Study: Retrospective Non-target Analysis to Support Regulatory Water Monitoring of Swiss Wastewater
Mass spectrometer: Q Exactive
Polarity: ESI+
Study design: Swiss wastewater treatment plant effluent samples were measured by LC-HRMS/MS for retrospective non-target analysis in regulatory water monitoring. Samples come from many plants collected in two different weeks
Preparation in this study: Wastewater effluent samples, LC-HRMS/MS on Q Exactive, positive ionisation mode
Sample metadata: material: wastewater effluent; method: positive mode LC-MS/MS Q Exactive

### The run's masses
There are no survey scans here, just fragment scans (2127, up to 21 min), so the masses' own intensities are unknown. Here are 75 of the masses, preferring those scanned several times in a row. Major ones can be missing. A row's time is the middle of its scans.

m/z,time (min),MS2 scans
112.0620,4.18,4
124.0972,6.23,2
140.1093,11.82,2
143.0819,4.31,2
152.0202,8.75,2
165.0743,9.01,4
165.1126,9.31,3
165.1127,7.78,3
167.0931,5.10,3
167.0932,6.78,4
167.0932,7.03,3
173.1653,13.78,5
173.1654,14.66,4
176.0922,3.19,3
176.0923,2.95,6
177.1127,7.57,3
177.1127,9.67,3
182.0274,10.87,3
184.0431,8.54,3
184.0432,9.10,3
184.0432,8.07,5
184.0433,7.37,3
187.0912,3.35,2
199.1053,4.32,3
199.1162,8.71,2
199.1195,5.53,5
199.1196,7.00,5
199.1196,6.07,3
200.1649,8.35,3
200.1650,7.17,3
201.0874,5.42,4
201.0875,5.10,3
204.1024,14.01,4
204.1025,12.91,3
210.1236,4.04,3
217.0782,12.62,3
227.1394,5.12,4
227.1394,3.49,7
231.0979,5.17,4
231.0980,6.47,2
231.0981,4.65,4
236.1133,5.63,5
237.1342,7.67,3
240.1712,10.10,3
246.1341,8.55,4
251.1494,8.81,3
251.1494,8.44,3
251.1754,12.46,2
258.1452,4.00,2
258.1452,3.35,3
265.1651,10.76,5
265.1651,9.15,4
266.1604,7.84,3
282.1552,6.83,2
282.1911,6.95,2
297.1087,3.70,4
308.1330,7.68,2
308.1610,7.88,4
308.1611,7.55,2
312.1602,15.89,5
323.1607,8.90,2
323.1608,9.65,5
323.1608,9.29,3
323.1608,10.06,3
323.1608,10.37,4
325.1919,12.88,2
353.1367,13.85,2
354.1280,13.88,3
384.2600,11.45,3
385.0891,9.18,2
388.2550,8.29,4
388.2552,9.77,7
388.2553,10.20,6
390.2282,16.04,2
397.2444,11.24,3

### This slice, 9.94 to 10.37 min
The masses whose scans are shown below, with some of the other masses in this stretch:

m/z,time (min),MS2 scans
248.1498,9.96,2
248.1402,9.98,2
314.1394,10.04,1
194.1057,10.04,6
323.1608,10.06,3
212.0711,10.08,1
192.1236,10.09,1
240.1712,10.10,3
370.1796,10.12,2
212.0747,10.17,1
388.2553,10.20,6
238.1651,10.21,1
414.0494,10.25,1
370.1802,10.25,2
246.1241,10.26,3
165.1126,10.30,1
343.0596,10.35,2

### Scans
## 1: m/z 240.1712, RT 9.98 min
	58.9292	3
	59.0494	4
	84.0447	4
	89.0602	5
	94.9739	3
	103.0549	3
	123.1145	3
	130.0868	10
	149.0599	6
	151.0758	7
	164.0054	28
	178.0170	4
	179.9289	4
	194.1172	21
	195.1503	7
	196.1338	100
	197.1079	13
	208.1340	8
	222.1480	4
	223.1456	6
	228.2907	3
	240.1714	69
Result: Composition C12H22N3O2+; not identified further.
Assigned peaks:
240.1714 = precursor
223.1456 = C12H19N2O2+ (loss of NH3)
196.1338 = C11H18NO2+ (loss of CH4N2)
195.1503 = C11H19N2O+ (loss of CH3NO)
194.1172 = C11H16NO2+ (loss of CH6N2)
151.0758 = C9H11O2+ (loss of C3H11N3)
130.0868 = C6H12NO2+
84.0447 = C4H6NO+

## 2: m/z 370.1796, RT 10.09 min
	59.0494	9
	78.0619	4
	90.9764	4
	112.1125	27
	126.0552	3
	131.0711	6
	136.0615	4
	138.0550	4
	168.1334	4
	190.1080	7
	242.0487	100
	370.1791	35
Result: Likely Amisulpride, CCN1CCCC1CNC(=O)c1cc(S(=O)(=O)CC)c(N)cc1OC (C17H27N3O4S, [M+H]+). Likely class: Benzene and substituted derivatives.
Chance of each structure for C17H27N3O4S [M+H]+:
Amisulpride, CCN1CCCC1CNC(=O)c1cc(S(=O)(=O)CC)c(N)cc1OC (89%)
something else (11%)
Assigned peaks:
370.1791 = precursor
242.0487 = C10H12NO4S+ (*C(=O)c1cc(S(=O)(=O)CC)c(N)cc1OC)
190.1080 = C8H16NO4+
136.0615 = C4H10NO4+
131.0711 = C6H11O3+
112.1125 = C7H14N+ (*CC1CCCN1CC)
59.0494 = C3H7O+

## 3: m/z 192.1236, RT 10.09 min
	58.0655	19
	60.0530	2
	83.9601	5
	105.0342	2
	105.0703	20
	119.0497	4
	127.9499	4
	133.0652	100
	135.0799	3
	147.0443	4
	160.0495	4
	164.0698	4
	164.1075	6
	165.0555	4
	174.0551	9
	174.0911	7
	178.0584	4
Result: Ion formula probably C8H18NO4+. This spectrum alone may not be enough to confirm it.

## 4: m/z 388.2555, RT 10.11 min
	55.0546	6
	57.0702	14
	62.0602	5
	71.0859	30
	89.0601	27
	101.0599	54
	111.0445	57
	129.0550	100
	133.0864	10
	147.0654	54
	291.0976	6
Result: Reads as magnesium adduct ion (MgC18H38NO6+).

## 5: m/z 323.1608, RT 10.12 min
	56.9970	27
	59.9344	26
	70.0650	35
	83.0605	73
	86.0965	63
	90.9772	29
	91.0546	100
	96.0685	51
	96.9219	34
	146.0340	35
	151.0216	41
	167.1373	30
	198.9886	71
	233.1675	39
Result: Likely formula C16H22N2O5 ([M+H]+, ion C16H23N2O5+). A better scan would help confirm this.
Assigned peaks:
91.0546 = C7H7+
86.0965 = C5H12N+
83.0605 = C4H7N2+
70.0650 = C4H8N+
56.9970 = C2HO2+

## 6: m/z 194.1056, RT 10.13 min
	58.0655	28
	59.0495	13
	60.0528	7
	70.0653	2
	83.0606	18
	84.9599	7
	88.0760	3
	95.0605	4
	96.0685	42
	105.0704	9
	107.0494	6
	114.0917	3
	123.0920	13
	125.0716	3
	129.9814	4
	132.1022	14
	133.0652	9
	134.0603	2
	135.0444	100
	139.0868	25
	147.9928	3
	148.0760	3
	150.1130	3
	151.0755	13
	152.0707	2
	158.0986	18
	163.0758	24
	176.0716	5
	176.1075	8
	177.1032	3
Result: Fragments with one fitting formula: 139.0868 C7H11N2O+, 123.0920 C7H11N2+, 83.0606 C4H7N2+, 59.0495 C3H7O+, 58.0655 C3H8N+.

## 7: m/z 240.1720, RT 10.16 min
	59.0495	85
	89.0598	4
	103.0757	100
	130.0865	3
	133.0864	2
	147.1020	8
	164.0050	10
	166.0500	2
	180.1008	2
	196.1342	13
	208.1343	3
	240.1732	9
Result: Ion formula probably C12H22N3O2+. A better scan would help confirm this.
Assigned peaks:
240.1732 = precursor
196.1342 = C11H18NO2+ (loss of CH4N2)
103.0757 = C5H11O2+
59.0495 = C3H7O+

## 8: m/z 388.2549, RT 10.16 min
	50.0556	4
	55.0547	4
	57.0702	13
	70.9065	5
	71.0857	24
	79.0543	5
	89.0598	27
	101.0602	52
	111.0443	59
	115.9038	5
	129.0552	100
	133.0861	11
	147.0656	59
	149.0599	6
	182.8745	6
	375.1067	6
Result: Reads as magnesium adduct ion (MgC18H38NO6+).

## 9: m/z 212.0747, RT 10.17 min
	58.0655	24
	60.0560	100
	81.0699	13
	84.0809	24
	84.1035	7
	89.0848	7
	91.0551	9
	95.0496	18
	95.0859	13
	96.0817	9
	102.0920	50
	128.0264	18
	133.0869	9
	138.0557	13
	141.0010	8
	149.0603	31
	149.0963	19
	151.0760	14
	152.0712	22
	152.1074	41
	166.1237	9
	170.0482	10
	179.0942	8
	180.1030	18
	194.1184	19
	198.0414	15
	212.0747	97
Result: Fragments with one fitting formula: 152.1074 C9H14NO+, 152.0712 C8H10NO2+, 151.0760 C9H11O2+, 149.0963 C10H13O+, 138.0557 C7H8NO2+, 95.0859 C7H11+, 95.0496 C6H7O+, 84.0809 C5H10N+, 81.0699 C6H9+, 58.0655 C3H8N+.

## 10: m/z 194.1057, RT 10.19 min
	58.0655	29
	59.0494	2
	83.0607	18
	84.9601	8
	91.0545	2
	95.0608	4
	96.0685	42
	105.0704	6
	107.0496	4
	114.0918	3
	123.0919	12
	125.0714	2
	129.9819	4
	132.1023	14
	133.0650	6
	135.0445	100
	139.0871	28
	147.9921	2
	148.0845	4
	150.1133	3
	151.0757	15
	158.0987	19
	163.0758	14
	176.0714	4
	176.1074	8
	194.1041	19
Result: Fragments with one fitting formula: 151.0757 C9H11O2+, 139.0871 C7H11N2O+, 123.0919 C7H11N2+, 83.0607 C4H7N2+, 58.0655 C3H8N+.

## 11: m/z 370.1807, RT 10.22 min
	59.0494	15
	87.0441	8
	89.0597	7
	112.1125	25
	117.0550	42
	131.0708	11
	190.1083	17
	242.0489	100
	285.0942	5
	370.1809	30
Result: Likely Amisulpride, CCN1CCCC1CNC(=O)c1cc(S(=O)(=O)CC)c(N)cc1OC (C17H27N3O4S, [M+H]+). Likely class: Benzene and substituted derivatives.
Chance of each structure for C17H27N3O4S [M+H]+:
Amisulpride, CCN1CCCC1CNC(=O)c1cc(S(=O)(=O)CC)c(N)cc1OC (86%)
something else (14%)
Assigned peaks:
370.1809 = precursor
242.0489 = C10H12NO4S+ (*C(=O)c1cc(S(=O)(=O)CC)c(N)cc1OC)
190.1083 = C8H16NO4+
131.0708 = C6H11O3+
117.0550 = C5H9O3+
112.1125 = C7H14N+ (*CC1CCCN1CC)
87.0441 = C4H7O2+
59.0494 = C3H7O+

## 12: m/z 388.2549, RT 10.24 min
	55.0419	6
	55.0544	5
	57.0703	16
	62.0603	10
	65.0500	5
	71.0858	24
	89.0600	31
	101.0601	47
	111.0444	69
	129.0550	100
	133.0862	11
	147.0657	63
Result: Reads as magnesium adduct ion (MgC18H38NO6+).

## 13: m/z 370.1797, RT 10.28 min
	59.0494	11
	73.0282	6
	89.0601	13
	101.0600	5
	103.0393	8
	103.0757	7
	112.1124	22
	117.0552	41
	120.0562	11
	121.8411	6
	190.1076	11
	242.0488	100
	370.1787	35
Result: Likely Amisulpride, CCN1CCCC1CNC(=O)c1cc(S(=O)(=O)CC)c(N)cc1OC (C17H27N3O4S, [M+H]+). Likely class: Benzene and substituted derivatives.
Chance of each structure for C17H27N3O4S [M+H]+:
Amisulpride, CCN1CCCC1CNC(=O)c1cc(S(=O)(=O)CC)c(N)cc1OC (84%)
something else (16%)
Assigned peaks:
370.1787 = precursor
242.0488 = C10H12NO4S+ (*C(=O)c1cc(S(=O)(=O)CC)c(N)cc1OC)
190.1076 = C8H16NO4+
120.0562 = C6H6N3+
117.0552 = C5H9O3+
112.1124 = C7H14N+ (*CC1CCCN1CC)
103.0757 = C5H11O2+
103.0393 = C4H7O3+
101.0600 = C5H9O2+
73.0282 = C3H5O2+
59.0494 = C3H7O+

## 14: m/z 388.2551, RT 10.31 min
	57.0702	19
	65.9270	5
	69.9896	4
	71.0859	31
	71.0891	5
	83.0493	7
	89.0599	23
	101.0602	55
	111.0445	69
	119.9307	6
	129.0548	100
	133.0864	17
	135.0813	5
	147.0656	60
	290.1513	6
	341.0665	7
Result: Reads as magnesium adduct ion (MgC18H38NO6+).

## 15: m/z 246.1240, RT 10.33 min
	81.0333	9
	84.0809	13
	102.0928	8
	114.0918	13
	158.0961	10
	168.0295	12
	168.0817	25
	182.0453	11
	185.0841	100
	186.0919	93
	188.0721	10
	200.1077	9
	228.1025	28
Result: Ranked ion formulas (unconfirmed): C13H16N3O2+ 0.30. Fragments with one fitting formula: 168.0817 C12H10N+, 114.0918 C6H12NO+, 84.0809 C5H10N+, 81.0333 C5H5O+.

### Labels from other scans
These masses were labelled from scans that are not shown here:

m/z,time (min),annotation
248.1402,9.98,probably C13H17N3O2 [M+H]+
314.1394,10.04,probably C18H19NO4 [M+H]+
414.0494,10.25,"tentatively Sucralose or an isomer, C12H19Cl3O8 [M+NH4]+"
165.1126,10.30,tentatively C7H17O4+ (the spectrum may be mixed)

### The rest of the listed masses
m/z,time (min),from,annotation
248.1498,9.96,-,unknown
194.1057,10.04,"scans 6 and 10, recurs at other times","unknown (perhaps background, or a peak's tail)"
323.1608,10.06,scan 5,probably C16H22N2O5 [M+H]+
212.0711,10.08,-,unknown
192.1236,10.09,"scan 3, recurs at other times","tentatively C8H18NO4+ (perhaps background, or a peak's tail)"
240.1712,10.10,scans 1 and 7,C12H22N3O2+
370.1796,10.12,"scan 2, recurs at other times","likely Amisulpride, C17H27N3O4S [M+H]+ (perhaps background, or a peak's tail)"
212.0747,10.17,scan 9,unknown
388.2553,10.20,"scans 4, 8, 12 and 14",probably a magnesium adduct ion
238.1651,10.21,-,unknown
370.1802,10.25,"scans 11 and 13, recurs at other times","likely Amisulpride, C17H27N3O4S [M+H]+ (perhaps background, or a peak's tail)"
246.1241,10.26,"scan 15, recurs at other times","unknown (perhaps background, or a peak's tail)"
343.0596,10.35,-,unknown